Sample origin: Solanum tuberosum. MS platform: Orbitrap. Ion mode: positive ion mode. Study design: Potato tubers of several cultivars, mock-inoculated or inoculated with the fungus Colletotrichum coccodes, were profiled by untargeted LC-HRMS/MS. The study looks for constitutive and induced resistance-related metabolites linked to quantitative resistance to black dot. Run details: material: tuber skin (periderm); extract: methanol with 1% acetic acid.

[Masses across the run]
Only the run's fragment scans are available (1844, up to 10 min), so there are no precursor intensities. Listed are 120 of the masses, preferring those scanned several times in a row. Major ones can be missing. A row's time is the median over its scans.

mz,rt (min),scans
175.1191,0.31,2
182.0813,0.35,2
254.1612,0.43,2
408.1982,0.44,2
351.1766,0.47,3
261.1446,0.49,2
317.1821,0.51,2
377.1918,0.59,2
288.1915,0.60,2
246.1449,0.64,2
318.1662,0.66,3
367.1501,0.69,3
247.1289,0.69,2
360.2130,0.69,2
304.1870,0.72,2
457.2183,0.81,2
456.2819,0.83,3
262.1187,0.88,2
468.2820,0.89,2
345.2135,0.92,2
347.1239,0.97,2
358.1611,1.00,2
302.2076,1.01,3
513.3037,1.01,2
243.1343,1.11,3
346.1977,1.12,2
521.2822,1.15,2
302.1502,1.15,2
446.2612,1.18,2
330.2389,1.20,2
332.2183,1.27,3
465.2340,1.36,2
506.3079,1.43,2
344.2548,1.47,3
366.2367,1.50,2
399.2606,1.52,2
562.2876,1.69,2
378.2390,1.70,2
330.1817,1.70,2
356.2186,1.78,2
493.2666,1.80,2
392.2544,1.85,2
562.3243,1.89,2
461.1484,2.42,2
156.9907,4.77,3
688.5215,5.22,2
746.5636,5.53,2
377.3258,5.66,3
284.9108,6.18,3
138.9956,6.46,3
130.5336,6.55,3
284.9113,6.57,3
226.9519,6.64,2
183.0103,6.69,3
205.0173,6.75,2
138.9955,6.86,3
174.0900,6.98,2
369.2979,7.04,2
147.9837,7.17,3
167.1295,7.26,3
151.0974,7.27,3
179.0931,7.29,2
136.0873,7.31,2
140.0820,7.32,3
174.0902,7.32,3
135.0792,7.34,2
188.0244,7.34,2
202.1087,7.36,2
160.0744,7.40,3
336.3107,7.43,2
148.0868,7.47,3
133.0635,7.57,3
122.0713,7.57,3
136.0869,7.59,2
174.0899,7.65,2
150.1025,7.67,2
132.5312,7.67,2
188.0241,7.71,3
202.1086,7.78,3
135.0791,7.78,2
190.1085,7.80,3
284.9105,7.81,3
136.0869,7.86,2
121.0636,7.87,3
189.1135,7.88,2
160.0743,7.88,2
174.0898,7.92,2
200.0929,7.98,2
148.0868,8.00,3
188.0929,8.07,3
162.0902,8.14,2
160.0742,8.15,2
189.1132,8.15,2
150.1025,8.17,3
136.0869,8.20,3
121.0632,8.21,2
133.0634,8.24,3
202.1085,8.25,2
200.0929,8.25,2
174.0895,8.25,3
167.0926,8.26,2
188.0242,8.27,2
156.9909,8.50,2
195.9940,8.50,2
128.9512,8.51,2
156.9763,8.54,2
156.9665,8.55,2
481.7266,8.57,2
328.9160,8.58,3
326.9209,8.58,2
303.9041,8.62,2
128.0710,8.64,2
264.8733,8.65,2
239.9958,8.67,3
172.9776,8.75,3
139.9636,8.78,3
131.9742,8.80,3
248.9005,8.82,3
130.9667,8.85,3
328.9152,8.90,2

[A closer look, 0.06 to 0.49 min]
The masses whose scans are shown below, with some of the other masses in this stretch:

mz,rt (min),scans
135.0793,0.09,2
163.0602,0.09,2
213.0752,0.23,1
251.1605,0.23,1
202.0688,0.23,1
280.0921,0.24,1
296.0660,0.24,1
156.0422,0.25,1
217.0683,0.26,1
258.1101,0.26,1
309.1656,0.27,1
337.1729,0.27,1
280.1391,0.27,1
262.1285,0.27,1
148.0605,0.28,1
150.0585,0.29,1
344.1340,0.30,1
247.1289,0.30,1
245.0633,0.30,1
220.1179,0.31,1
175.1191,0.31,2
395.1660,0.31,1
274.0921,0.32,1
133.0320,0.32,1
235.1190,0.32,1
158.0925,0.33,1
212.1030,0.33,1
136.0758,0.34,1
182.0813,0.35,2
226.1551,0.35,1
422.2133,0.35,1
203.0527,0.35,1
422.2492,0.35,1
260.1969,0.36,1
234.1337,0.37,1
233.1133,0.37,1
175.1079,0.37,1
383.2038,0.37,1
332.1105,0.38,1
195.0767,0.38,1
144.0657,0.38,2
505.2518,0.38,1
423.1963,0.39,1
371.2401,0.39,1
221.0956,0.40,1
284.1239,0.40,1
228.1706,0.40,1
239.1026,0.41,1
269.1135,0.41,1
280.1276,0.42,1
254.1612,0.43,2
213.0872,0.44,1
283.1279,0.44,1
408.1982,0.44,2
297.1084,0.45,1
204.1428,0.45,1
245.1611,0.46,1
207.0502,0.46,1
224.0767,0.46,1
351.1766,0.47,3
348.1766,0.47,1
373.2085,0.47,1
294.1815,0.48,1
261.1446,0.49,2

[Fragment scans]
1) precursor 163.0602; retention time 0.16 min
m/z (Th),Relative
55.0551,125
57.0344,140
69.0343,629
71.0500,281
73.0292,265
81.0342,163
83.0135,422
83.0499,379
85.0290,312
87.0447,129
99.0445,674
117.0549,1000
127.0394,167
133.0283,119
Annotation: Ion formula C6H11O5+; adduct and structure open.

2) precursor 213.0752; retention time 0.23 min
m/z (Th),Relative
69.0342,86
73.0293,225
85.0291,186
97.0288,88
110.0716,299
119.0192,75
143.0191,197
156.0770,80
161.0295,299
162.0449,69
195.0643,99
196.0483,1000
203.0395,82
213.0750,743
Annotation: [M+K]+ of C6H14N4O2; best candidate, uncertain: Arginine, NC(N)=NCCCC(N)C(=O)O. Likely class: Carboxylic acids and derivatives. This ion alone may not settle the call.

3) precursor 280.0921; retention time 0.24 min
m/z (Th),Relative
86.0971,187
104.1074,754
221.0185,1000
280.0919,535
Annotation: Assigned ions: 221.0185 C5H11NaO6P+, 104.1074 C5H14NO+, 86.0971 C5H12N+. Best structure, with high confidence: Glycero-3-phosphocholine, C[N+](C)(C)CCOP(=O)([O-])OCC(O)CO (C8H20NO6P, [M+Na]+).
Ranked candidates for C8H20NO6P [M+Na]+:
  Glycero-3-phosphocholine, C[N+](C)(C)CCOP(=O)([O-])OCC(O)CO (0.98)
  none of these (0.02)

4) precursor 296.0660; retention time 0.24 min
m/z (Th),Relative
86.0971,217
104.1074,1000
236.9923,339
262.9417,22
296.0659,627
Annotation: Comes out with scan 3, and the two masses fit one molecule, C8H20NO6P, as [M+Na]+ there and [M+K]+ here. Fragments: 236.9923 C5H11KO6P+, 104.1074 C5H14NO+, 86.0971 C5H12N+. Likely Glycero-3-phosphocholine, C[N+](C)(C)CCOP(=O)([O-])OCC(O)CO (C8H20NO6P, [M+K]+). Likely class: Glycerophospholipids.
Ranked candidates for C8H20NO6P [M+K]+:
  Glycero-3-phosphocholine, C[N+](C)(C)CCOP(=O)([O-])OCC(O)CO (0.87)
  none of these (0.13)

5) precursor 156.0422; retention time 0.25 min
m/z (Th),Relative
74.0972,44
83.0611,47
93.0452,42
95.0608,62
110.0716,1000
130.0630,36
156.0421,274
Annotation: Unknown.

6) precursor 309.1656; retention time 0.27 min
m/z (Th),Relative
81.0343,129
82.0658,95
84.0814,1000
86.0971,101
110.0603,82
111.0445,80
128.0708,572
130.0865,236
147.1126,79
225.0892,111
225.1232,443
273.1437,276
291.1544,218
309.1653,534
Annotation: Fragments: 225.1232 C11H17N2O3+, 128.0708 C6H10NO2+, 84.0814 C5H10N+. Level 3: C12H24N2O7 | [M+H]+ | fructosyl-lysine or isomer | NC(CCCCNCC(=O)C(O)C(O)C(O)CO)C(=O)O. (Organic acids and derivatives > Carboxylic acids and derivatives)

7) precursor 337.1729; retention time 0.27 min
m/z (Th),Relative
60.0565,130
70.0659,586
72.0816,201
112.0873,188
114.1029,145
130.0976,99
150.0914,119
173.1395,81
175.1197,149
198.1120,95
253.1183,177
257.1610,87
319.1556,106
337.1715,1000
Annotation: Ion C12H25N4O7+, likely [M+H]+ of C12H24N4O7; structure open.
Ranked candidates for C12H24N4O7 [M+H]+:
  N2-Fructopyranosylarginine, N=C(N)NCCCC(NCC1(O)OCC(O)C(O)C1O)C(=O)O (0.15)
  NC(N)=NCCCC(NCC(=O)C(O)C(O)C(O)CO)C(=O)O (0.13)
  NC(N)=NCCCC(NC(C=O)C(O)C(O)C(O)CO)C(=O)O (in silico) (0.07)
  N=C(N)N(CCCC(N)C(=O)O)CC1(O)OCC(O)C(O)C1O (0.04)
  none of these (0.61)

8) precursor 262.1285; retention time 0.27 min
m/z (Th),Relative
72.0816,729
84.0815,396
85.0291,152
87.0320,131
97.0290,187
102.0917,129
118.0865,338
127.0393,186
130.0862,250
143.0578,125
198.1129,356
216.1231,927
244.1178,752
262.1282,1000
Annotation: Assigned product ions: 244.1178 C11H18NO5+, 216.1231 C10H18NO4+. Ion formula C11H20NO6+; adduct and structure open. Likely class: Carboxylic acids and derivatives.
Ranked candidates for C11H21NO7 [M+H-H2O]+:
  N-(1-Deoxy-1-fructosyl)valine, CC(C)C(NCC1(O)OC(CO)C(O)C1O)C(=O)O (0.16)
  CC(C)C(NCC(=O)C(O)C(O)C(O)CO)C(=O)O (0.10)
  N-(1-deoxy-fructopyranos-1-yl)-valine betaine, CC(C)C(NCC1(O)OCC(O)C(O)C1O)C(=O)O (0.04)
  none of these (0.70)

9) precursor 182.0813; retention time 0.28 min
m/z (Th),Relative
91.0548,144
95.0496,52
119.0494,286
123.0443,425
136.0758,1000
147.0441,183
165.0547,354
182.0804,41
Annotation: Putatively Tyrosine (C9H11NO3, [M+H]+): NC(Cc1ccc(O)cc1)C(=O)O

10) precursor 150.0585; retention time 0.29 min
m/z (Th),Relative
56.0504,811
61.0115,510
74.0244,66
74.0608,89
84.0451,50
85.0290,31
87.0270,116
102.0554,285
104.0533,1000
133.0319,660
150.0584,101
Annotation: The precursor loses H3N (ammonia) to 133.0319, CH2O2 (formic acid (or H2O + CO)) to 104.0533. Level 2: Methionine | C5H11NO2S | [M+H]+ | C(CSC)C(N)C(=O)O. (Organic acids and derivatives / Carboxylic acids and derivatives)

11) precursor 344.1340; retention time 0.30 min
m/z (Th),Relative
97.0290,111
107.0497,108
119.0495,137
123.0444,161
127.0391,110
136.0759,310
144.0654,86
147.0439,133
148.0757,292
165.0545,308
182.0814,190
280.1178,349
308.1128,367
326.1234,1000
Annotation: Assigned product ions: 326.1234 C15H20NO7+, 308.1128 C15H18NO6+, 280.1178 C14H18NO5+. Ion C15H22NO8+, likely [M+H]+ of C15H21NO8; structure open.
Ranked candidates for C15H21NO8 [M+H]+:
  N-(1-deoxy-fructopyranos-1-yl)-tyrosine betaine, O=C(O)C(Cc1ccc(O)cc1)NCC1(O)OCC(O)C(O)C1O (0.18)
  N-Fructosyl tyrosine, O=C(O)C(Cc1ccc(O)cc1)NCC1(O)OC(CO)C(O)C1O (0.17)
  O=C(O)C(Cc1ccc(O)cc1)NCC(=O)C(O)C(O)C(O)CO (0.03)
  none of these (0.62)

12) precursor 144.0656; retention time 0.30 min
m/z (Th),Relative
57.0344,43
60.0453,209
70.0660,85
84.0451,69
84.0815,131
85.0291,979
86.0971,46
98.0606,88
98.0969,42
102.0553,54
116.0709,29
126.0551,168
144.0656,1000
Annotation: Ion formula C6H10NO3+; adduct and structure open.

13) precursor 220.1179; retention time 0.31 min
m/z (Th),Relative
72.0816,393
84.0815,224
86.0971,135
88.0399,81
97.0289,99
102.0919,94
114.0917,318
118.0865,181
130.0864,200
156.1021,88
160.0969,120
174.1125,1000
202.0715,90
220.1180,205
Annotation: Fragment formulas: 174.1125 C8H16NO3+, 114.0917 C6H12NO+, 84.0815 C5H10N+, 72.0816 C4H10N+. Ion C9H18NO5+, likely [M+H]+ of C9H17NO5; structure open. Likely class: Carboxylic acids and derivatives.

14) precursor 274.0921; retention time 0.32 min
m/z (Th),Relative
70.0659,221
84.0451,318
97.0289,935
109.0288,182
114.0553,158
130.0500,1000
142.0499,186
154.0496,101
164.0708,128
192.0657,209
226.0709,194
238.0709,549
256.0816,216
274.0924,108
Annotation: Ion formula C11H16NO7+; adduct and structure open. Likely class: Carboxylic acids and derivatives.

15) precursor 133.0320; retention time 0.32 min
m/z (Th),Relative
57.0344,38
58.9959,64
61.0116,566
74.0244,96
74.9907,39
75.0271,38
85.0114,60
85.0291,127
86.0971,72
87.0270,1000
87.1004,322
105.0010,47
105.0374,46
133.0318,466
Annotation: Comes out with scan 10, and the two masses fit one molecule, C5H11NO2S, as [M+H]+ there and [M+H-NH3]+ here. The ion is then C5H9O2S+.

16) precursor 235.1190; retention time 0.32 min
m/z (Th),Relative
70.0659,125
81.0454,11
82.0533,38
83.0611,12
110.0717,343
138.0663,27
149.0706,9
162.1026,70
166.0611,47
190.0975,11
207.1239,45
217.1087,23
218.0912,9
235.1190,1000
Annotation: Ion formula C11H15N4O2+; adduct and structure open. Likely class: Carboxylic acids and derivatives.

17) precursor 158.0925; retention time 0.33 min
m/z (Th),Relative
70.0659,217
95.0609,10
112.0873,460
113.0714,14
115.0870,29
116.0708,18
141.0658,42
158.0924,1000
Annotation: Ion formula C6H12N3O2+; adduct and structure open.

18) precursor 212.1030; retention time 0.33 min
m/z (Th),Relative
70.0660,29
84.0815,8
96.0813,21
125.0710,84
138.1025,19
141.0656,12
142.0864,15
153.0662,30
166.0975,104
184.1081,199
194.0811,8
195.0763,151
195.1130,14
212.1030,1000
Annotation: Assigned product ions: 195.0763 C9H11N2O3+, 184.1081 C8H14N3O2+, 166.0975 C8H12N3O+, 125.0710 C6H9N2O+. Ion formula C9H14N3O3+; adduct and structure open. Likely class: Carboxylic acids and derivatives.

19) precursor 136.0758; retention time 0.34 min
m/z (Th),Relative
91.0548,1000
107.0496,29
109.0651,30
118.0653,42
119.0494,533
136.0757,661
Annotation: Ion formula C8H10NO+; adduct and structure open. May be an in-source fragment.

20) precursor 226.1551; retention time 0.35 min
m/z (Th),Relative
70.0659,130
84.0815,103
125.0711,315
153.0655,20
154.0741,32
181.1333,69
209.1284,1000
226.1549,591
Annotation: Ion C11H20N3O2+, likely [M+H]+ of C11H19N3O2; structure open. Likely class: Carboxylic acids and derivatives.

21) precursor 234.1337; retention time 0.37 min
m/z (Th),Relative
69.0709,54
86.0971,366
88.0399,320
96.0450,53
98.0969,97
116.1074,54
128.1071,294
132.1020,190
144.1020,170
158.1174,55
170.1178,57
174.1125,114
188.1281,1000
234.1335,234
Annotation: Assigned product ions: 188.1281 C9H18NO3+, 88.0399 C3H6NO2+, 86.0971 C5H12N+. Ion C10H20NO5+, likely [M+H]+ of C10H19NO5; structure open. Likely class: Carboxylic acids and derivatives.
Ranked candidates for C10H19NO5 [M+H]+:
  CC(C)CC(NCC(O)CC(=O)O)C(=O)O (in silico) (0.16)
  CC(C)CC(NCCC(O)C(=O)O)C(=O)O (0.11)
  none of these (0.73)

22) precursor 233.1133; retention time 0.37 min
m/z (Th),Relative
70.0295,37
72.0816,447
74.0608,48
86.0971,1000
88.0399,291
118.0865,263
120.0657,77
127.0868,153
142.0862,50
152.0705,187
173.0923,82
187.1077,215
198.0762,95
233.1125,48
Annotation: Assigned product ions: 88.0399 C3H6NO2+, 86.0971 C5H12N+, 72.0816 C4H10N+. Ion C9H17N2O5+, likely [M+H]+ of C9H16N2O5; structure open. Likely class: Carboxylic acids and derivatives.
Ranked candidates for C9H16N2O5 [M+H]+:
  Aspartyl-Valine, CC(C)C(NC(=O)C(N)CC(=O)O)C(=O)O (0.18)
  none of these (0.82)

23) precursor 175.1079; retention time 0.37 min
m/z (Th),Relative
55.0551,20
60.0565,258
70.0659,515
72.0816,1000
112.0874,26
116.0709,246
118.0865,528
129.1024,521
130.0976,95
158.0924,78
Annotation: Assigned ions: 129.1024 C6H13N2O+, 118.0865 C5H12NO2+, 72.0816 C4H10N+. Level 3: C7H14N2O3 | [M+H]+ | Gly-Val or isomer | CC(C)C(NC(=O)CN)C(=O)O

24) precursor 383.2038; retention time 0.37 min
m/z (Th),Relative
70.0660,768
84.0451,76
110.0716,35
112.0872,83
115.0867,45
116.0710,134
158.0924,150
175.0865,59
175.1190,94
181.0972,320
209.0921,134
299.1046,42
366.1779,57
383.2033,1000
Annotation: Assigned product ions: 181.0972 C9H13N2O2+, 158.0924 C6H12N3O2+, 70.0660 C4H8N+. Ion C16H27N6O5+, likely [M+H]+ of C16H26N6O5; structure open. Likely class: Polypeptides.
Ranked candidates for C16H26N6O5 [M+H]+:
  PyroGlu-Pro-Arg, NC(N)=NCCCC(NC(=O)C1CCCN1C(=O)C1CCC(=O)N1)C(=O)O (0.47)
  none of these (0.53)

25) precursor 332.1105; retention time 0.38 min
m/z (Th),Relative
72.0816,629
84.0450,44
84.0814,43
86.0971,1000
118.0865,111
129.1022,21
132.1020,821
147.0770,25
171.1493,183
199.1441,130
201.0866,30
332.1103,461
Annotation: Ranked ion formulas (unconfirmed): C13H22N3O3S2+ 0.14; C13H14N7O4+ 0.13. By mass alone: 171.1493 C9H19N2O+, 132.1020 C6H14NO2+, 118.0865 C5H12NO2+, 86.0971 C5H12N+, 72.0816 C4H10N+.

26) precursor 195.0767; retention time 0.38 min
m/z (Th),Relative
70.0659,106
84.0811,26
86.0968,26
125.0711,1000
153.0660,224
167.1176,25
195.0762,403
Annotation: Ion formula C9H11N2O3+; adduct and structure open.

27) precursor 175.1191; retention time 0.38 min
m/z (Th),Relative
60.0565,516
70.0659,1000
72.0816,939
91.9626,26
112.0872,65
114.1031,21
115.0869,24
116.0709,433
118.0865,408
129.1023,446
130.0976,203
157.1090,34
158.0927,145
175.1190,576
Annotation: Fragments: 116.0709 C5H10NO2+, 72.0816 C4H10N+, 70.0659 C4H8N+. Likely Arginine, NC(N)=NCCCC(N)C(=O)O (C6H14N4O2, [M+H]+).
Ranked candidates for C6H14N4O2 [M+H]+:
  Arginine, NC(N)=NCCCC(N)C(=O)O (0.83)
  none of these (0.17)

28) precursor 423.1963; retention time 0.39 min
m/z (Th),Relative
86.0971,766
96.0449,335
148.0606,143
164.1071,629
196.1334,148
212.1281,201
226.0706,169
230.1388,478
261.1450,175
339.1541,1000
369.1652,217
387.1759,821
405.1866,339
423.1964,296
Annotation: Assigned ions: 405.1866 C17H29N2O9+, 387.1759 C17H27N2O8+, 230.1388 C11H20NO4+, 164.1071 C10H14NO+, 96.0449 C5H6NO+, 86.0971 C5H12N+. Ion C17H31N2O10+, likely [M+H]+ of C17H30N2O10; structure open. Likely class: Carboxylic acids and derivatives.
Ranked candidates for C17H30N2O10 [M+H]+:
  CC(C)CC(NCC(=O)C(O)C(O)C(O)CO)C(=O)NC(CCC(=O)O)C(=O)O (in silico) (0.14)
  N-Fructosyl isoleucylglutamate, CCC(C)C(NCC1(O)OCC(O)C(O)C1O)C(=O)NC(CCC(=O)O)C(=O)O (0.05)
  CCC(C)C(NCC(=O)C(O)C(O)C(O)CO)C(=O)NC(CCC(=O)O)C(=O)O (in silico) (0.03)
  none of these (0.78)

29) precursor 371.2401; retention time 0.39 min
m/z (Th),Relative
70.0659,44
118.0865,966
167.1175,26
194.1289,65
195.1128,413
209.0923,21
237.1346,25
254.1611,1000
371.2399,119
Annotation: By mass alone: 118.0865 C5H12NO2+.

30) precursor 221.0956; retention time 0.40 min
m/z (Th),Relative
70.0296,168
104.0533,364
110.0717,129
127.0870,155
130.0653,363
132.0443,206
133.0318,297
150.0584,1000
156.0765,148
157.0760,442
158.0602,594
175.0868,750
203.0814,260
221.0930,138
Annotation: Ion formula probably C8H17N2O3S+. The call may need more than this one scan.

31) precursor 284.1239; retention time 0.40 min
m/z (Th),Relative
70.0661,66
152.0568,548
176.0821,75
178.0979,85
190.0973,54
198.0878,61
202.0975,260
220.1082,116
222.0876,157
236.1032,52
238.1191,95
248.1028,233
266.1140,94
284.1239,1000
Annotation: Precursor loses H2O to 266.1140, 2 H2O to 248.1028, CH2O2 to 238.1191, CH2O2 + H2O to 220.1082.

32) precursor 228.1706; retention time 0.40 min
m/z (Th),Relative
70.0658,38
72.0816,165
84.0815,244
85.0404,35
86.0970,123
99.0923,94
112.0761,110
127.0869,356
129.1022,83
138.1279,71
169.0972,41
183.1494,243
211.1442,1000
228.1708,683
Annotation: Ion formula C11H22N3O2+; adduct and structure open. Likely class: Carboxylic acids and derivatives.
Ranked candidates for C11H21N3O2 [M+H]+:
  3-(4-aminobutyl)-6-propan-2-ylpiperazine-2,5-dione, CC(C)C1NC(=O)C(CCCCN)NC1=O (in silico) (0.10)
  none of these (0.90)

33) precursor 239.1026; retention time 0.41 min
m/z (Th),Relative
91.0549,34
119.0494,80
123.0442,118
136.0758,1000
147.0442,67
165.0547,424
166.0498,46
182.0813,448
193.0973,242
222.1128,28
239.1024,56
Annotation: Assigned product ions: 182.0813 C9H12NO3+, 136.0758 C8H10NO+. Neutral formula C11H14N2O4 ([M+H]+); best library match Gly-Tyr, SMILES NCC(O)=NC(Cc1ccc(O)cc1)C(=O)O. Regioisomers cannot be ruled out by MS2. Compound class: Organic acids and derivatives / Carboxylic acids and derivatives.

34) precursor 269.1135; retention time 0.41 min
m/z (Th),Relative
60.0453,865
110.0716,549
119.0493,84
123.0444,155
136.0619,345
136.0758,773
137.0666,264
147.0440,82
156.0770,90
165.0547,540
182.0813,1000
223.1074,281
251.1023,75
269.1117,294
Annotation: Fragment formulas: 182.0813 C9H12NO3+, 165.0547 C9H9O3+, 136.0758 C8H10NO+, 60.0453 C2H6NO+. [M+H]+ of C12H16N2O5; a weak lead is Ser-Tyr, NC(CO)C(=O)NC(Cc1ccc(O)cc1)C(=O)O or something close to it. Likely class: Carboxylic acids and derivatives.

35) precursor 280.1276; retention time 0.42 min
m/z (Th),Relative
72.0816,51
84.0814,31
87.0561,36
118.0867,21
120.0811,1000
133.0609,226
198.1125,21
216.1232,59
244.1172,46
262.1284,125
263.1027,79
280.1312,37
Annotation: [M+H]+ of C13H17N3O4; a weak lead is Phe-Asn, NC(=O)CC(NC(=O)C(N)Cc1ccccc1)C(=O)O or something close to it. Likely class: Carboxylic acids and derivatives.

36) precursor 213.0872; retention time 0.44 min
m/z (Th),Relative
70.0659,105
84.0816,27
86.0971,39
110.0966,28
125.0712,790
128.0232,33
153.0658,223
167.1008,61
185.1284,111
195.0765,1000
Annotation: Assigned product ions: 195.0765 C9H11N2O3+, 153.0658 C7H9N2O2+, 125.0712 C6H9N2O+, 70.0659 C4H8N+. [M+H]+ of C9H12N2O4; a weak lead is O=C(O)CC1NC(=O)C2CCCN2C1=O or something close to it.

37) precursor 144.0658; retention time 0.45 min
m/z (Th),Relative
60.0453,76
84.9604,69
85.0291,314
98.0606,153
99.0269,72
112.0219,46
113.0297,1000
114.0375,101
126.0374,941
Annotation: Ion formula C6H10NO3+; adduct and structure open. A better scan would help confirm this.

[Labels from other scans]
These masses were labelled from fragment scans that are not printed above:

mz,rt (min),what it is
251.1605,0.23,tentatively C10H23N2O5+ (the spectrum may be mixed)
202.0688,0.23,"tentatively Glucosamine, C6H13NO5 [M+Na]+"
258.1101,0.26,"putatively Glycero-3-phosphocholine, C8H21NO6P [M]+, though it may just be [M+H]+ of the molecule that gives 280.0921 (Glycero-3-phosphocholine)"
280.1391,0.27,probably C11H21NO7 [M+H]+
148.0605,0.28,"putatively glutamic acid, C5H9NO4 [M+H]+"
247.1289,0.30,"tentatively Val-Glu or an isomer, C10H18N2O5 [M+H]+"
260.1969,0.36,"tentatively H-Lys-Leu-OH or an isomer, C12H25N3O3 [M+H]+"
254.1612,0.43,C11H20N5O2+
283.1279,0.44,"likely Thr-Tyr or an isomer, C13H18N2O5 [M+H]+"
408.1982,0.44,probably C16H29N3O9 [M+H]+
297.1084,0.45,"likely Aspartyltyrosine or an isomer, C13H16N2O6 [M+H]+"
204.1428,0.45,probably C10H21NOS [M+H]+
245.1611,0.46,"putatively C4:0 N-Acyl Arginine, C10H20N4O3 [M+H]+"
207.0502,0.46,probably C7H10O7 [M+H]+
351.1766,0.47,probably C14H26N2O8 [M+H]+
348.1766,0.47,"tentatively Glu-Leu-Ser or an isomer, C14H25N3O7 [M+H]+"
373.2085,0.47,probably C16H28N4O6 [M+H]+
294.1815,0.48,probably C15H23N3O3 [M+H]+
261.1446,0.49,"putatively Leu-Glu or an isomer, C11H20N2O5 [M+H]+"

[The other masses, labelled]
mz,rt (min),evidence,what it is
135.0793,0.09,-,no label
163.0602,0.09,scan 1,C6H11O5+
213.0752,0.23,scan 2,"tentatively Arginine, C6H14N4O2 [M+K]+"
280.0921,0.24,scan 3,"Glycero-3-phosphocholine, C8H20NO6P [M+Na]+"
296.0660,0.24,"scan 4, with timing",probably [M+K]+ of the molecule that gives 280.0921 (Glycero-3-phosphocholine)
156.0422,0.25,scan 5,no label
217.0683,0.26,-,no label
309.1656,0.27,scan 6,"tentatively fructosyl-lysine or an isomer, C12H24N2O7 [M+H]+"
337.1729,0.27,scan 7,probably C12H24N4O7 [M+H]+
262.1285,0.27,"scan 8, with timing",probably [M+H-H2O]+ of the molecule that gives 280.1391 (C11H21NO7)
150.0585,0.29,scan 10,"putatively Methionine, C5H11NO2S [M+H]+"
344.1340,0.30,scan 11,probably C15H21NO8 [M+H]+
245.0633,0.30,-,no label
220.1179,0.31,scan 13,probably C9H17NO5 [M+H]+
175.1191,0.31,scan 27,"likely Arginine, C6H14N4O2 [M+H]+"
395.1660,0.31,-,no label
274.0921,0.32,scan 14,C11H16NO7+
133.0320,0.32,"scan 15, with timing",probably [M+H-NH3]+ of the molecule that gives 150.0585 (putatively Methionine)
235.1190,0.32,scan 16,C11H15N4O2+
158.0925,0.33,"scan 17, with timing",probably [M+H-NH3]+ of the molecule that gives 175.1191 (likely Arginine)
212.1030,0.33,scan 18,C9H14N3O3+
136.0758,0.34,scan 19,C8H10NO+
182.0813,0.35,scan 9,"putatively Tyrosine, C9H11NO3 [M+H]+"
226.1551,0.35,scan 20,probably C11H19N3O2 [M+H]+
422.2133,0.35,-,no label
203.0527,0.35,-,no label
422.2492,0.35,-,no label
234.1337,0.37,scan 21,probably C10H19NO5 [M+H]+
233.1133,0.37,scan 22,probably C9H16N2O5 [M+H]+
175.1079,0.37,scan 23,"tentatively Gly-Val or an isomer, C7H14N2O3 [M+H]+"
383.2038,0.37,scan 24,probably C16H26N6O5 [M+H]+
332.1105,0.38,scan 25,no label
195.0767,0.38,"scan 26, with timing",probably [M+H-H2O]+ of the molecule that gives 213.0872 (tentatively O=C(O)CC1NC(=O)C2CCCN2C1=O or an isomer)
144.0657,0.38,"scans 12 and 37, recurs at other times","C6H10NO3+ (perhaps background, or a peak's tail)"
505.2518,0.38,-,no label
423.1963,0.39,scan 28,probably C17H30N2O10 [M+H]+
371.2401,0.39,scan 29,no label
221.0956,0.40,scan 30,tentatively C8H17N2O3S+
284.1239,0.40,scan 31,no label
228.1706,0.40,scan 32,C11H22N3O2+
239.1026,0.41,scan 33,"putatively Gly-Tyr, C11H14N2O4 [M+H]+"
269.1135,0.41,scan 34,"tentatively Ser-Tyr or an isomer, C12H16N2O5 [M+H]+"
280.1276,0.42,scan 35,"tentatively Phe-Asn or an isomer, C13H17N3O4 [M+H]+"
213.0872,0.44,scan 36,"tentatively O=C(O)CC1NC(=O)C2CCCN2C1=O or an isomer, C9H12N2O4 [M+H]+"
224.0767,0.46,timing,probably [M+NH4]+ of the molecule that gives 207.0502 (C7H10O7)

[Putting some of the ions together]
- At 0.24 min, 2 masses probably come from one molecule, Glycero-3-phosphocholine (C8H20NO6P): 280.0921 [M+Na]+ and 296.0660 [M+K]+.
- At 0.27 min, 2 masses probably come from one molecule, C11H21NO7: 280.1391 [M+H]+ and 262.1285 [M+H-H2O]+.
- At 0.29 min, 2 masses probably come from one molecule, putatively Methionine (C5H11NO2S): 150.0585 [M+H]+ and 133.0320 [M+H-NH3]+.
- At 0.31 min, 2 masses probably come from one molecule, likely Arginine (C6H14N4O2): 175.1191 [M+H]+ and 158.0925 [M+H-NH3]+.
- At 0.44 min, 2 masses probably come from one molecule, tentatively O=C(O)CC1NC(=O)C2CCCN2C1=O or an isomer (C9H12N2O4): 213.0872 [M+H]+ and 195.0767 [M+H-H2O]+.
- At 0.46 min, 2 masses probably come from one molecule, C7H10O7: 207.0502 [M+H]+ and 224.0767 [M+NH4]+.